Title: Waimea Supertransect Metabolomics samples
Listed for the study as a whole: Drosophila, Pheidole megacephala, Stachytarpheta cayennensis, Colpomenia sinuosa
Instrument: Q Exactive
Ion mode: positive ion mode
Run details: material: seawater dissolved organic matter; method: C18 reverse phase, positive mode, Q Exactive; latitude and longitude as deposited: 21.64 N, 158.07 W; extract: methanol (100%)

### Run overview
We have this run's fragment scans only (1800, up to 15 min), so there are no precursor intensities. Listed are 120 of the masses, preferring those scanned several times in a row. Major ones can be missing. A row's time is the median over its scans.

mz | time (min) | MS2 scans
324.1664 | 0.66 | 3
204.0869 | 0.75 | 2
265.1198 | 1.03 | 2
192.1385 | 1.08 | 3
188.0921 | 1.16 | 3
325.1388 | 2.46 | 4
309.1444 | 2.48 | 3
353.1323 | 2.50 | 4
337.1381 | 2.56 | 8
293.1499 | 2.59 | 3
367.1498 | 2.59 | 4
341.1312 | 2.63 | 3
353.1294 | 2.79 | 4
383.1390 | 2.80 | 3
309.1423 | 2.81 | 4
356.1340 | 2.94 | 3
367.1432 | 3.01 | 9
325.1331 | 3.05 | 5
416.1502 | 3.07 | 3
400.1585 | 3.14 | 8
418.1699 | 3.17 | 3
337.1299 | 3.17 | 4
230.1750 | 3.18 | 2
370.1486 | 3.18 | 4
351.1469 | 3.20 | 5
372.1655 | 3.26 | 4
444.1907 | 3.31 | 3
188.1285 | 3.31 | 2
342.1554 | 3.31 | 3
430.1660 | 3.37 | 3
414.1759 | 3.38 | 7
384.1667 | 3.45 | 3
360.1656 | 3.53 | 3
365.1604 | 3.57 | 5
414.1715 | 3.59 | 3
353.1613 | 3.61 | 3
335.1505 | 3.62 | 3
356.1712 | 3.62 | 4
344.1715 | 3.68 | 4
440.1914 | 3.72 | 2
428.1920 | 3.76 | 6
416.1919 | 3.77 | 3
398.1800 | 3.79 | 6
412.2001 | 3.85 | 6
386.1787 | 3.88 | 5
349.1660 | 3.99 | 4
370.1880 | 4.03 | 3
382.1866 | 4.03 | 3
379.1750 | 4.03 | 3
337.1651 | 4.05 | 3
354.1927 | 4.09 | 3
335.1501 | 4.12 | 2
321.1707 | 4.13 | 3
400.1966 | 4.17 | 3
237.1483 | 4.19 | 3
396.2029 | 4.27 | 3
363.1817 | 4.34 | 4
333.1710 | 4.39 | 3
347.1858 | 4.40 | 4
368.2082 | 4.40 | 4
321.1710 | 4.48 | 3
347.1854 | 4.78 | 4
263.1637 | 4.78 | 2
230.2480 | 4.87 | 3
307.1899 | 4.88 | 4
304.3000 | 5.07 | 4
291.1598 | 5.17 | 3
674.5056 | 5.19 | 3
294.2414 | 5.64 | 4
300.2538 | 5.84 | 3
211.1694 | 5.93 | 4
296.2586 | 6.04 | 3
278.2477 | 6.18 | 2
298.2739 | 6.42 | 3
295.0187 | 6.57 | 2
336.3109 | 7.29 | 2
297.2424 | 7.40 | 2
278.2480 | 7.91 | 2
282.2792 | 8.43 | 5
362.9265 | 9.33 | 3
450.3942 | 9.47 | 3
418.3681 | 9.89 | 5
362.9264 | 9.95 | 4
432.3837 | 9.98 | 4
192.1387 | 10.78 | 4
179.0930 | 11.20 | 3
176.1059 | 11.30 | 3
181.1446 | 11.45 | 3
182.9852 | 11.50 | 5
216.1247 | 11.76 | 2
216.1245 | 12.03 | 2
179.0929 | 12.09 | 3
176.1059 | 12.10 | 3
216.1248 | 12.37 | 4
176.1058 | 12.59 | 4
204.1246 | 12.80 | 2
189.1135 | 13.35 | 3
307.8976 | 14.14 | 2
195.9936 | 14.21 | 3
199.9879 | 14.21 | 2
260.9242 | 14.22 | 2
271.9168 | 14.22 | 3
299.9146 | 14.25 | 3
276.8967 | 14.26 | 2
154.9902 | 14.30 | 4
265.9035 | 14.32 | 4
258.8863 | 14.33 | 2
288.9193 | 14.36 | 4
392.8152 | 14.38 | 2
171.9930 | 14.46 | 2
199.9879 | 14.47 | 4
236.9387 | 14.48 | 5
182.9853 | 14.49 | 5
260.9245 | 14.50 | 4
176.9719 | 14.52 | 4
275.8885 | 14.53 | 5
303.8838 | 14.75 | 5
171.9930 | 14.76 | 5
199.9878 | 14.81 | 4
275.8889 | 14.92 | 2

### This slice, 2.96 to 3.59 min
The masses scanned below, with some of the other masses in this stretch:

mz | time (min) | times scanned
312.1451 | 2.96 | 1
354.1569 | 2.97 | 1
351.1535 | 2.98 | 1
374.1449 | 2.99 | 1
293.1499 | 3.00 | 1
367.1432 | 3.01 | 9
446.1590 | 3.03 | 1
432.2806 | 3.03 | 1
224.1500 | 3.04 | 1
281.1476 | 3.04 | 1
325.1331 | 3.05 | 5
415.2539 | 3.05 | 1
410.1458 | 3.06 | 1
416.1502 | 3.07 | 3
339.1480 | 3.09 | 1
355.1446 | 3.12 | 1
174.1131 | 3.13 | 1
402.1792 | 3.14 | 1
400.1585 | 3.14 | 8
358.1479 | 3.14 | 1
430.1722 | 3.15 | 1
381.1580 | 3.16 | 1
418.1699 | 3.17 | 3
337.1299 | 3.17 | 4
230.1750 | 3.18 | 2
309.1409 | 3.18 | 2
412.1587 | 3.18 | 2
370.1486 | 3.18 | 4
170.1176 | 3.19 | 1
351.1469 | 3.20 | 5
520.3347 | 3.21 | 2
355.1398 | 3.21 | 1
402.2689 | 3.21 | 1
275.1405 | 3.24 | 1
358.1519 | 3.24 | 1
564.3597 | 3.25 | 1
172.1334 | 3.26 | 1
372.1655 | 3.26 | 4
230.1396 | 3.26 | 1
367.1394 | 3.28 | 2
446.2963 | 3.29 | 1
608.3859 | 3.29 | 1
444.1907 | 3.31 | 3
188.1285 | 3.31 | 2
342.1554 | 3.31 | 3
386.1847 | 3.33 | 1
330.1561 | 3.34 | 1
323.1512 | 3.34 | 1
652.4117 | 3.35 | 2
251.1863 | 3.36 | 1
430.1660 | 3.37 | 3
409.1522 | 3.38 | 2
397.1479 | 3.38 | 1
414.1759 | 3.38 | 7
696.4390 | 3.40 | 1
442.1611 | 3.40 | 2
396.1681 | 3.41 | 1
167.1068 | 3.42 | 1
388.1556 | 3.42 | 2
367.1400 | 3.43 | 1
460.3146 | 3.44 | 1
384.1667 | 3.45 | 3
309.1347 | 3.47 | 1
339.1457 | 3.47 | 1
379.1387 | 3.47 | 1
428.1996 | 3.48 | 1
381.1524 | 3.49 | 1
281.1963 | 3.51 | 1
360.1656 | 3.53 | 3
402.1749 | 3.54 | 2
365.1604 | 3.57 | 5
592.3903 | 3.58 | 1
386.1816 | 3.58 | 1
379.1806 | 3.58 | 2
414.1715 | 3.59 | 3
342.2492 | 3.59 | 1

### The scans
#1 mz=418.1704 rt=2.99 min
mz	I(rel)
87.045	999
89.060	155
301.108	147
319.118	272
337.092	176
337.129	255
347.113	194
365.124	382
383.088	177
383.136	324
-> C18H28NO10+; most likely C18H24O10 as [M+NH4]+. No structure assigned.
Annotated peaks: m/z 87.045 C4H7O2+ | m/z 89.060 C4H9O2+ | m/z 301.108 C17H17O5+ | m/z 319.118 C17H19O6+ | m/z 337.092 C16H17O8+ | m/z 337.129 C17H21O7+ | m/z 347.113 C18H19O7+ | m/z 365.124 C18H21O8+ (loss of 2 H2O + NH3) | m/z 383.136 C18H23O9+ (loss of H2O + NH3)

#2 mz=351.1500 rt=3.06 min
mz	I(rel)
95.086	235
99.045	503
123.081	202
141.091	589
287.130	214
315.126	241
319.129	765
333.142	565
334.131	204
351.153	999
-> Reads as metal adduct ion.

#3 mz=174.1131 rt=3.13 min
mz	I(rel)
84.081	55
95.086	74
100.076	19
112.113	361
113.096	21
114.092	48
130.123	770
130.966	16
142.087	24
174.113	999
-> Composition C8H16NO3+; not identified further. Possibly formed in the source.
Annotated peaks: m/z 84.081 C5H10N+ (loss of C3H6O3) | m/z 95.086 C7H11+ (loss of CH5NO3) | m/z 112.113 C7H14N+ (loss of CH2O3) | m/z 114.092 C6H12NO+ (loss of C2H4O2) | m/z 130.123 C7H16NO+ (loss of CO2) | m/z 174.113 precursor

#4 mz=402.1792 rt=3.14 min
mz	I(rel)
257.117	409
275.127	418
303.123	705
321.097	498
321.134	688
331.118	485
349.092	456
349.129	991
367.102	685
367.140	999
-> C18H28NO9+; most likely C18H24O9 as [M+NH4]+. No structure assigned.
Annotated peaks: m/z 257.117 C16H17O3+ | m/z 303.123 C17H19O5+ | m/z 321.097 C16H17O7+ | m/z 321.134 C17H21O6+ | m/z 331.118 C18H19O6+ | m/z 349.129 C18H21O7+ (loss of 2 H2O + NH3) | m/z 367.140 C18H23O8+ (loss of H2O + NH3)

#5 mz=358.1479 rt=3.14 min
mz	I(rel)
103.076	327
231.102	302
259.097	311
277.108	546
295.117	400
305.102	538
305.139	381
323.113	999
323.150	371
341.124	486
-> C16H24NO8+; most likely C16H20O8 as [M+NH4]+. No structure assigned.
Annotated peaks: m/z 103.076 C5H11O2+ | m/z 231.102 C14H15O3+ | m/z 259.097 C15H15O4+ | m/z 277.108 C15H17O5+ | m/z 295.117 C15H19O6+ (loss of CH5NO2) | m/z 305.102 C16H17O6+ (loss of 2 H2O + NH3) | m/z 323.113 C16H19O7+ (loss of H2O + NH3) | m/z 341.124 C16H21O8+ (loss of NH3)

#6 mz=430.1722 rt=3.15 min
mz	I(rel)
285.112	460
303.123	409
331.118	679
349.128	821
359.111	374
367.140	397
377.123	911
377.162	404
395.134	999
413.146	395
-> C19H28NO10+; most likely C19H24O10 as [M+NH4]+. No structure assigned.
Annotated peaks: m/z 285.112 C17H17O4+ | m/z 303.123 C17H19O5+ | m/z 331.118 C18H19O6+ | m/z 349.128 C18H21O7+ | m/z 367.140 C18H23O8+ (loss of CH5NO2) | m/z 377.123 C19H21O8+ (loss of 2 H2O + NH3) | m/z 395.134 C19H23O9+ (loss of H2O + NH3) | m/z 413.146 C19H25O10+ (loss of NH3)

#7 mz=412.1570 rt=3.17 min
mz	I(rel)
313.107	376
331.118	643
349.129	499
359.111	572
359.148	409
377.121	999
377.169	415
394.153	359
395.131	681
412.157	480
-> Composition C19H26NO9+; not identified further.
Annotated peaks: m/z 313.107 C18H17O5+ | m/z 331.118 C18H19O6+ | m/z 349.129 C18H21O7+ (loss of CH5NO2) | m/z 394.153 C19H24NO8+ (loss of H2O)

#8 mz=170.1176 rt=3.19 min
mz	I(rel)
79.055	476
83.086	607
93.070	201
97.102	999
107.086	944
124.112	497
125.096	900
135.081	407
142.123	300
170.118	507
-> Composition C9H16NO2+; not identified further.
Annotated peaks: m/z 79.055 C6H7+ (loss of C3H9NO2) | m/z 83.086 C6H11+ (loss of C3H5NO2) | m/z 93.070 C7H9+ (loss of C2H7NO2) | m/z 97.102 C7H13+ (loss of C2H3NO2) | m/z 107.086 C8H11+ (loss of CH5NO2) | m/z 124.112 C8H14N+ (loss of CH2O2) | m/z 125.096 C8H13O+ (loss of CH3NO) | m/z 135.081 C9H11O+ (loss of H2O + NH3) | m/z 142.123 C8H16NO+ (loss of CO) | m/z 170.118 precursor

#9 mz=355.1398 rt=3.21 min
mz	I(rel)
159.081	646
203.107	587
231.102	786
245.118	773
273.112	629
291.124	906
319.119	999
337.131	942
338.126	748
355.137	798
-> C17H23O8+; most likely C17H22O8 as [M+H]+. No structure assigned.
Annotated peaks: m/z 159.081 C11H11O+ | m/z 203.107 C13H15O2+ | m/z 231.102 C14H15O3+ | m/z 245.118 C15H17O3+ | m/z 273.112 C16H17O4+ | m/z 291.124 C16H19O5+ (loss of CH2O2 + H2O) | m/z 319.119 C17H19O6+ (loss of 2 H2O) | m/z 337.131 C17H21O7+ (loss of H2O) | m/z 355.137 precursor

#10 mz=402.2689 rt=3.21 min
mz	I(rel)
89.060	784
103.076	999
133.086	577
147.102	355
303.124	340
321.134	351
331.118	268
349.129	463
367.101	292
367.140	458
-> Tentatively COCCOCCOCCOCCOCCOCCOCCOCCO or a related isomer (C17H36O9, [M+NH4]+). Some main peaks are unassigned, so the spectrum may be mixed.

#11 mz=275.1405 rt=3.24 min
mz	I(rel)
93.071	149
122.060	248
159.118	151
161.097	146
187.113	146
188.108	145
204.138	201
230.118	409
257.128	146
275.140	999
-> Composition C15H19N2O3+; not identified further.
Annotated peaks: m/z 93.071 C7H9+ | m/z 122.060 C7H8NO+ | m/z 159.118 C12H15+ | m/z 161.097 C11H13O+ | m/z 187.113 C13H15O+ (loss of C2H4N2O2) | m/z 188.108 C12H14NO+ (loss of C3H5NO2) | m/z 204.138 C13H18NO+ (loss of C2HNO2) | m/z 230.118 C14H16NO2+ (loss of CH3NO) | m/z 257.128 C15H17N2O2+ (loss of H2O) | m/z 275.140 precursor

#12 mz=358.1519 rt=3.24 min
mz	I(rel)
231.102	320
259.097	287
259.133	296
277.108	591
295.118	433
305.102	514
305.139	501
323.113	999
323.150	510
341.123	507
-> C16H24NO8+; most likely C16H20O8 as [M+NH4]+. No structure assigned.
Annotated peaks: m/z 231.102 C14H15O3+ | m/z 259.097 C15H15O4+ | m/z 277.108 C15H17O5+ | m/z 295.118 C15H19O6+ (loss of CH5NO2) | m/z 305.102 C16H17O6+ (loss of 2 H2O + NH3) | m/z 323.113 C16H19O7+ (loss of H2O + NH3) | m/z 341.123 C16H21O8+ (loss of NH3)

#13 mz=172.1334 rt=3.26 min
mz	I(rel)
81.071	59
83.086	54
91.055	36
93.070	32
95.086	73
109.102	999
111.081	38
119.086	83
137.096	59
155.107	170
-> C9H18NO2+; most likely C9H14O2 as [M+NH4]+. No structure assigned.
Annotated peaks: m/z 81.071 C6H9+ (loss of C3H9NO2) | m/z 83.086 C6H11+ (loss of C3H7NO2) | m/z 95.086 C7H11+ (loss of C2H7NO2) | m/z 109.102 C8H13+ (loss of CH5NO2) | m/z 119.086 C9H11+ (loss of 2 H2O + NH3) | m/z 137.096 C9H13O+ (loss of H2O + NH3) | m/z 155.107 C9H15O2+ (loss of NH3)

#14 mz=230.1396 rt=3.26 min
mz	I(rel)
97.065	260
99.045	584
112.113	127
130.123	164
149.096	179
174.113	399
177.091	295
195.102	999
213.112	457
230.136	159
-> Composition C11H20NO4+; not identified further. Class: Lactones.
Annotated peaks: m/z 97.065 C6H9O+ | m/z 99.045 C5H7O2+ | m/z 149.096 C10H13O+ | m/z 174.113 C8H16NO3+ (loss of C3H4O) | m/z 177.091 C11H13O2+ (loss of 2 H2O + NH3) | m/z 195.102 C11H15O3+ (loss of H2O + NH3) | m/z 213.112 C11H17O4+ (loss of NH3)

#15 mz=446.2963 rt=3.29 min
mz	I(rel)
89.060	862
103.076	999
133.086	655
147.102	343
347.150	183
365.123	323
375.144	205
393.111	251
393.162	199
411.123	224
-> C19H44NO10+; most likely C19H40O10 as [M+NH4]+. No structure assigned. Class: Organooxygen compounds.
Ranked candidates for C19H40O10 [M+NH4]+: nonaethylene glycol monomethyl ether, COCCOCCOCCOCCOCCOCCOCCOCCOCCO 0.25 | none of these 0.75
Annotated peaks: m/z 89.060 C4H9O2+ | m/z 103.076 C5H11O2+ | m/z 133.086 C6H13O3+ | m/z 147.102 C7H15O3+

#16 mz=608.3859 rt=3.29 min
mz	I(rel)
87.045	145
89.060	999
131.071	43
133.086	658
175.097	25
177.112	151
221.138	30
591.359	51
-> C26H54O14, [M+NH4]+: HO-PEG13-OH or an isomer (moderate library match). OCCOCCOCCOCCOCCOCCOCCOCCOCCOCCOCCOCCOCCO.
Annotated peaks: m/z 87.045 C4H7O2+ | m/z 89.060 C4H9O2+ | m/z 133.086 C6H13O3+ | m/z 177.112 C8H17O4+ | m/z 221.138 C10H21O5+

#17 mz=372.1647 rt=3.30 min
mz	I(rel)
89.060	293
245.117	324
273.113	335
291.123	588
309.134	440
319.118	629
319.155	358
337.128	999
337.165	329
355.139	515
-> Appears at about the same time as scan 9, and the two masses fit one molecule, C17H22O8, as [M+H]+ there and [M+NH4]+ here. That would make the ion C17H26NO8+.
Annotated peaks: m/z 89.060 C4H9O2+ | m/z 245.117 C15H17O3+ | m/z 273.113 C16H17O4+ | m/z 291.123 C16H19O5+ | m/z 309.134 C16H21O6+ (loss of CH5NO2) | m/z 319.118 C17H19O6+ (loss of 2 H2O + NH3) | m/z 337.128 C17H21O7+ (loss of H2O + NH3) | m/z 355.139 C17H23O8+ (loss of NH3)

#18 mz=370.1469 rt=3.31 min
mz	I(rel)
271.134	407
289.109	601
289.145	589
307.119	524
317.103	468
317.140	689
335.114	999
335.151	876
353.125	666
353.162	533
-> Composition C17H24NO8+; not identified further.
Annotated peaks: m/z 289.109 C16H17O5+ | m/z 307.119 C16H19O6+ (loss of CH5NO2) | m/z 317.103 C17H17O6+ (loss of 2 H2O + NH3) | m/z 335.114 C17H19O7+ (loss of H2O + NH3) | m/z 353.125 C17H21O8+ (loss of NH3)

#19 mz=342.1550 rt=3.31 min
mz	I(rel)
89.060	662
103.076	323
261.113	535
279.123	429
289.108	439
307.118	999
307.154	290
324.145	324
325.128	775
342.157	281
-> Composition C16H24NO7+; not identified further.
Annotated peaks: m/z 89.060 C4H9O2+ | m/z 103.076 C5H11O2+ | m/z 261.113 C15H17O4+ | m/z 279.123 C15H19O5+ (loss of CH5NO2) | m/z 289.108 C16H17O5+ (loss of 2 H2O + NH3) | m/z 307.118 C16H19O6+ (loss of H2O + NH3) | m/z 324.145 C16H22NO6+ (loss of H2O) | m/z 325.128 C16H21O7+ (loss of NH3) | m/z 342.157 precursor

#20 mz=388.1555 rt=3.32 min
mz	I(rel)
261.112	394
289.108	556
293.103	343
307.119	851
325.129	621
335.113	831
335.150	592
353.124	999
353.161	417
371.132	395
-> No confident formula. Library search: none.

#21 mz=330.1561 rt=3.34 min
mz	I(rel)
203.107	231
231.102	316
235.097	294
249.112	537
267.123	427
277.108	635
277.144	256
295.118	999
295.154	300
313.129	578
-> C15H24NO7+; most likely C15H20O7 as [M+NH4]+. No structure assigned.
Annotated peaks: m/z 203.107 C13H15O2+ | m/z 231.102 C14H15O3+ | m/z 235.097 C13H15O4+ | m/z 249.112 C14H17O4+ | m/z 267.123 C14H19O5+ (loss of CH5NO2) | m/z 277.108 C15H17O5+ (loss of 2 H2O + NH3) | m/z 295.118 C15H19O6+ (loss of H2O + NH3) | m/z 313.129 C15H21O7+ (loss of NH3)

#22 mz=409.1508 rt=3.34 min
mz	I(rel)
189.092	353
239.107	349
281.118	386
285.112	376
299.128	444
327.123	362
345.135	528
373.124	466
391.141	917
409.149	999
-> [M+H]+ of C20H24O9; best candidate, uncertain: Eurycomanone, C=C1C(O)C2(O)OCC34C(CC5C(C)=CC(=O)C(O)C5(C)C23)OC(=O)C(O)C14O.
Ranked candidates for C20H24O9 [M+H]+: Eurycomanone, C=C1C(O)C2(O)OCC34C(CC5C(C)=CC(=O)C(O)C5(C)C23)OC(=O)C(O)C14O 0.52 | CC1=CC(=O)C(O)C2(C)C1CC1OC(=O)C(O)C3(O)C(C)C4(O)C(=O)OCC13C42 0.08 | C=C1C(O)C(O)C2C3(C)C4CC5OC(=O)C(O)C1(O)C52COC3(O)C(=O)C=C4C 0.05 | none of these 0.35
Annotated peaks: m/z 189.092 C12H13O2+ | m/z 239.107 C16H15O2+ | m/z 281.118 C18H17O3+ | m/z 285.112 C17H17O4+ | m/z 299.128 C18H19O4+ | m/z 327.123 C19H19O5+ | m/z 345.135 C19H21O6+ (loss of CH2O2 + H2O) | m/z 391.141 C20H23O8+ (loss of H2O) | m/z 409.149 precursor

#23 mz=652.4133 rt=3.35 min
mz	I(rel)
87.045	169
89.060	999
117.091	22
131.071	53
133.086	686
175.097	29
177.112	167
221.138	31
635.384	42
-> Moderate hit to HO-PEG14-OH, OCCOCCOCCOCCOCCOCCOCCOCCOCCOCCOCCOCCOCCOCCO; C28H58O15 as [M+NH4]+. The formula is firmer than the structure.
Annotated peaks: m/z 87.045 C4H7O2+ | m/z 89.060 C4H9O2+ | m/z 117.091 C6H13O2+ | m/z 131.071 C6H11O3+ | m/z 133.086 C6H13O3+ | m/z 175.097 C8H15O4+ | m/z 177.112 C8H17O4+ | m/z 221.138 C10H21O5+

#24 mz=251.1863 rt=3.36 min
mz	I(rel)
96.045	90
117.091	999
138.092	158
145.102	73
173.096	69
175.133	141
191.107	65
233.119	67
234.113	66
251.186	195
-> C12H27O5+; most likely C12H26O5 as [M+H]+. No structure assigned. Class: Organooxygen compounds.
Annotated peaks: m/z 117.091 C6H13O2+ | m/z 175.133 C9H19O3+ (loss of C3H8O2) | m/z 251.186 precursor

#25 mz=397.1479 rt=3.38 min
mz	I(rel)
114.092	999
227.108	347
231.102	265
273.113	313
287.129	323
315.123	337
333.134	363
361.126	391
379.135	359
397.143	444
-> C19H25O9+; most likely C19H24O9 as [M+H]+. No structure assigned. A better scan would help confirm this.
Annotated peaks: m/z 227.108 C15H15O2+ | m/z 231.102 C14H15O3+ | m/z 273.113 C16H17O4+ | m/z 287.129 C17H19O4+ | m/z 315.123 C18H19O5+ | m/z 333.134 C18H21O6+ (loss of CH2O2 + H2O)

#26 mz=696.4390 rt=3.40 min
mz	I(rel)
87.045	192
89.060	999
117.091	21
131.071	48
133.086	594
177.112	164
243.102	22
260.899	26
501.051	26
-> Likely HO-PEG15-OH, OCCOCCOCCOCCOCCOCCOCCOCCOCCOCCOCCOCCOCCOCCOCCO (C30H62O16, [M+NH4]+). Class: Organooxygen compounds.
Ranked candidates for C30H62O16 [M+NH4]+: HO-PEG15-OH, OCCOCCOCCOCCOCCOCCOCCOCCOCCOCCOCCOCCOCCOCCOCCO 0.89 | none of these 0.11
Annotated peaks: m/z 87.045 C4H7O2+ | m/z 89.060 C4H9O2+ | m/z 131.071 C6H11O3+ | m/z 133.086 C6H13O3+ | m/z 177.112 C8H17O4+

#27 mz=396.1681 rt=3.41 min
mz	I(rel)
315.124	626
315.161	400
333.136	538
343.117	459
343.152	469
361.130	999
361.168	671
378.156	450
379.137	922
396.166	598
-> Composition C19H26NO8+; not identified further.
Annotated peaks: m/z 315.124 C18H19O5+ | m/z 333.136 C18H21O6+ (loss of CH5NO2) | m/z 343.117 C19H19O6+ (loss of 2 H2O + NH3) | m/z 361.130 C19H21O7+ (loss of H2O + NH3) | m/z 378.156 C19H24NO7+ (loss of H2O) | m/z 396.166 precursor

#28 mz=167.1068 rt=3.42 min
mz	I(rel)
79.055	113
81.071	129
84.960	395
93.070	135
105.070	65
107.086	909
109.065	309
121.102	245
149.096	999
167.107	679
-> Composition C10H15O2+; not identified further.
Annotated peaks: m/z 79.055 C6H7+ (loss of C4H8O2) | m/z 81.071 C6H9+ (loss of C4H6O2) | m/z 93.070 C7H9+ (loss of C3H6O2) | m/z 105.070 C8H9+ (loss of C2H6O2) | m/z 107.086 C8H11+ (loss of C2H4O2) | m/z 109.065 C7H9O+ (loss of C3H6O) | m/z 121.102 C9H13+ (loss of CH2O2) | m/z 149.096 C10H13O+ (loss of H2O) | m/z 167.107 precursor

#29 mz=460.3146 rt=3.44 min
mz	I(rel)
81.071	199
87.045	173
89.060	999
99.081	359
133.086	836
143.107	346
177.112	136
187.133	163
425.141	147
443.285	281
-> C20H46NO10+; most likely C20H42O10 as [M+NH4]+. No structure assigned. Class: Organooxygen compounds.
Annotated peaks: m/z 81.071 C6H9+ | m/z 87.045 C4H7O2+ | m/z 89.060 C4H9O2+ | m/z 99.081 C6H11O+ | m/z 133.086 C6H13O3+ | m/z 143.107 C8H15O2+ | m/z 177.112 C8H17O4+ | m/z 187.133 C10H19O3+ | m/z 443.285 C20H43O10+ (loss of NH3)

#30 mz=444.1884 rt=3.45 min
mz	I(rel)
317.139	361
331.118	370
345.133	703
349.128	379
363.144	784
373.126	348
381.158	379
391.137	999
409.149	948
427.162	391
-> C20H30NO10+; most likely C20H26O10 as [M+NH4]+. No structure assigned.
Annotated peaks: m/z 317.139 C18H21O5+ | m/z 331.118 C18H19O6+ | m/z 345.133 C19H21O6+ | m/z 349.128 C18H21O7+ | m/z 363.144 C19H23O7+ | m/z 381.158 C19H25O8+ (loss of CH5NO2) | m/z 409.149 C20H25O9+ (loss of H2O + NH3) | m/z 427.162 C20H27O10+ (loss of NH3)

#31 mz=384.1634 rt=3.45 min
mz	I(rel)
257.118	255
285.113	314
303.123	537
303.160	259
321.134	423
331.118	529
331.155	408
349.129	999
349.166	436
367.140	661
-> Probably not a sample metabolite as such: calcium adduct ion, CaC13H32N2O6S+.

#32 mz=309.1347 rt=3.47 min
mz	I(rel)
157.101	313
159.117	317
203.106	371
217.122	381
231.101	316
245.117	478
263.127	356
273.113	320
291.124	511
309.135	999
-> C16H21O6+; most likely C16H20O6 as [M+H]+. No structure assigned.
Annotated peaks: m/z 157.101 C12H13+ | m/z 159.117 C12H15+ | m/z 203.106 C13H15O2+ | m/z 245.117 C15H17O3+ (loss of CH2O2 + H2O) | m/z 273.113 C16H17O4+ (loss of 2 H2O) | m/z 291.124 C16H19O5+ (loss of H2O) | m/z 309.135 precursor

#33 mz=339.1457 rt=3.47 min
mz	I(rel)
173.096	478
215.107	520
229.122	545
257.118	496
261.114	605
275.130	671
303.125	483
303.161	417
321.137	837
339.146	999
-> C17H23O7+; most likely C17H22O7 as [M+H]+. No structure assigned.
Annotated peaks: m/z 173.096 C12H13O+ | m/z 215.107 C14H15O2+ | m/z 229.122 C15H17O2+ | m/z 257.118 C16H17O3+ | m/z 261.114 C15H17O4+ (loss of C2H6O3) | m/z 275.130 C16H19O4+ (loss of CH2O2 + H2O) | m/z 303.125 C17H19O5+ (loss of 2 H2O) | m/z 321.137 C17H21O6+ (loss of H2O) | m/z 339.146 precursor

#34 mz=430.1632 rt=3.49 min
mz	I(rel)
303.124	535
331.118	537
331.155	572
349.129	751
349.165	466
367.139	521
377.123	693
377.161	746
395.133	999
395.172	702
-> No confident formula. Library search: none.

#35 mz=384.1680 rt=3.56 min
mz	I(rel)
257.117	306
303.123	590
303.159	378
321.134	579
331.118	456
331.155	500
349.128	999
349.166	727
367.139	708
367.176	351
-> C18H26NO8+; most likely C18H22O8 as [M+NH4]+. No structure assigned.
Annotated peaks: m/z 257.117 C16H17O3+ | m/z 303.123 C17H19O5+ | m/z 321.134 C17H21O6+ (loss of CH5NO2) | m/z 331.118 C18H19O6+ (loss of 2 H2O + NH3) | m/z 349.128 C18H21O7+ (loss of H2O + NH3) | m/z 367.139 C18H23O8+ (loss of NH3)

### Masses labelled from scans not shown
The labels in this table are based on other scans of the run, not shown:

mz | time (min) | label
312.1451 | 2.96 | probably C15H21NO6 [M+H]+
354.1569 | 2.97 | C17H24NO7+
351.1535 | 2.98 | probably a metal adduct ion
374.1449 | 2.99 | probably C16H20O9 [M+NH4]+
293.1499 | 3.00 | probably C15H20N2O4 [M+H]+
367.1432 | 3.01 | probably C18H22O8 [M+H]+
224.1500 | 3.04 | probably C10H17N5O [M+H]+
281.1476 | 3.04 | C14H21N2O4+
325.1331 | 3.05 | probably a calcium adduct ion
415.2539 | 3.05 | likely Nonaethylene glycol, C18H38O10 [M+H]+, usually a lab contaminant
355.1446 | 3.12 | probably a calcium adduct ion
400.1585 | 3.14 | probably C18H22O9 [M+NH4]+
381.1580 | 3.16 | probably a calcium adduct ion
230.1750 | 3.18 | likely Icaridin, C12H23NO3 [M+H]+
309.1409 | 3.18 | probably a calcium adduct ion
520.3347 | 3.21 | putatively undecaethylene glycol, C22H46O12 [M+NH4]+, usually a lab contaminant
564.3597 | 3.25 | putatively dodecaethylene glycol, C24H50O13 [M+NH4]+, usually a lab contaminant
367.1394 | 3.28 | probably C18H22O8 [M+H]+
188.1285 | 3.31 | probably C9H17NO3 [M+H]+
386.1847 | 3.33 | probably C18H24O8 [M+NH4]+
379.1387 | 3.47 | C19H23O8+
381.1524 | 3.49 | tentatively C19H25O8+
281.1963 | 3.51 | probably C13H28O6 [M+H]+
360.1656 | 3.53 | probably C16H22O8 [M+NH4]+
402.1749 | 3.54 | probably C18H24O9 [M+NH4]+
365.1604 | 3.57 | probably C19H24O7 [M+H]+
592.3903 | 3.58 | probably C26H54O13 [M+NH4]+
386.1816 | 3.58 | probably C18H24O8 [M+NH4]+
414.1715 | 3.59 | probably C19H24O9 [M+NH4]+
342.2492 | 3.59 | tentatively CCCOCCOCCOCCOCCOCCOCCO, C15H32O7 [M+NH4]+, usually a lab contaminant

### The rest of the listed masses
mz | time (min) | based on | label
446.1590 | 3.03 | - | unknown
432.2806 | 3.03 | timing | probably [M+NH4]+ of the molecule that gives 415.2539 (likely Nonaethylene glycol), usually a lab contaminant
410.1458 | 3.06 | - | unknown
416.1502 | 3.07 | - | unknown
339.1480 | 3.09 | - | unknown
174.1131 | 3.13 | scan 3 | C8H16NO3+
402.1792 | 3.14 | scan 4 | probably C18H24O9 [M+NH4]+
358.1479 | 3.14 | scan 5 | probably C16H20O8 [M+NH4]+
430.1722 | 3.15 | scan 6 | probably C19H24O10 [M+NH4]+
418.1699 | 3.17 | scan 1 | probably C18H24O10 [M+NH4]+
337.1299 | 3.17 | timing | probably [M+H-H2O]+ of the molecule that gives 355.1398 (C17H22O8)
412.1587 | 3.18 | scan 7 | C19H26NO9+
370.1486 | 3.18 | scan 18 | C17H24NO8+
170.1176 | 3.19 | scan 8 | C9H16NO2+
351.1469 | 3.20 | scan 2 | probably a metal adduct ion
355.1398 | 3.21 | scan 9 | probably C17H22O8 [M+H]+
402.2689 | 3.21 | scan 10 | tentatively COCCOCCOCCOCCOCCOCCOCCOCCO or an isomer, C17H36O9 [M+NH4]+ (the spectrum may be mixed), usually a lab contaminant
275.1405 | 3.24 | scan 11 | C15H19N2O3+
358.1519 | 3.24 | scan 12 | probably C16H20O8 [M+NH4]+
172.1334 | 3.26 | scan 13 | probably C9H14O2 [M+NH4]+
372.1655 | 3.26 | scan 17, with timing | probably [M+NH4]+ of the molecule that gives 355.1398 (C17H22O8)
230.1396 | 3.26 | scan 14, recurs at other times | C11H20NO4+ (perhaps background, or a peak's tail)
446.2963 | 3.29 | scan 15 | probably C19H40O10 [M+NH4]+
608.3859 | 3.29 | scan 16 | tentatively HO-PEG13-OH or an isomer, C26H54O14 [M+NH4]+, usually a lab contaminant
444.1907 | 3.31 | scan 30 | probably C20H26O10 [M+NH4]+
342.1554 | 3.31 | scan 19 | C16H24NO7+
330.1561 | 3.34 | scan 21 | probably C15H20O7 [M+NH4]+
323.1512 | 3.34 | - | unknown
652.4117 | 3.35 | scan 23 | tentatively HO-PEG14-OH or an isomer, C28H58O15 [M+NH4]+, usually a lab contaminant
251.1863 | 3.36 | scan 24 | probably C12H26O5 [M+H]+
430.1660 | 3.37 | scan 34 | unknown
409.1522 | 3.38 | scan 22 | tentatively Eurycomanone, C20H24O9 [M+H]+
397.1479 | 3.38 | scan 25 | probably C19H24O9 [M+H]+
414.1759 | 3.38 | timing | probably [M+NH4]+ of the molecule that gives 397.1479 (C19H24O9)
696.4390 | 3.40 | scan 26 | likely HO-PEG15-OH, C30H62O16 [M+NH4]+, usually a lab contaminant
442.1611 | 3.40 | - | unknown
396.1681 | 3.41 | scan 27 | C19H26NO8+
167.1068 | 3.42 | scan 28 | C10H15O2+
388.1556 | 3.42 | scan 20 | unknown
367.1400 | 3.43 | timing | probably [M+H]+ of the molecule that gives 384.1667 (C18H22O8)
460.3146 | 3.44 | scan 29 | probably C20H42O10 [M+NH4]+
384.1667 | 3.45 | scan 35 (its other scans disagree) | probably C18H22O8 [M+NH4]+
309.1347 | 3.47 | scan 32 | probably C16H20O6 [M+H]+
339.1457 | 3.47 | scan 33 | probably C17H22O7 [M+H]+
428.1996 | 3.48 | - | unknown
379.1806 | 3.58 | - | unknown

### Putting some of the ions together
- At 3.05 min, 2 masses probably come from one molecule, likely Nonaethylene glycol (C18H38O10), usually a lab contaminant: 415.2539 [M+H]+ and 432.2806 [M+NH4]+.
- At 3.21 min, 3 masses probably come from one molecule, C17H22O8: 355.1398 [M+H]+, 372.1655 [M+NH4]+ and 337.1299 [M+H-H2O]+.
- At 3.38 min, 2 masses probably come from one molecule, C19H24O9: 397.1479 [M+H]+ and 414.1759 [M+NH4]+.
- At 3.45 min, 2 masses probably come from one molecule, C18H22O8: 384.1667 [M+NH4]+ and 367.1400 [M+H]+.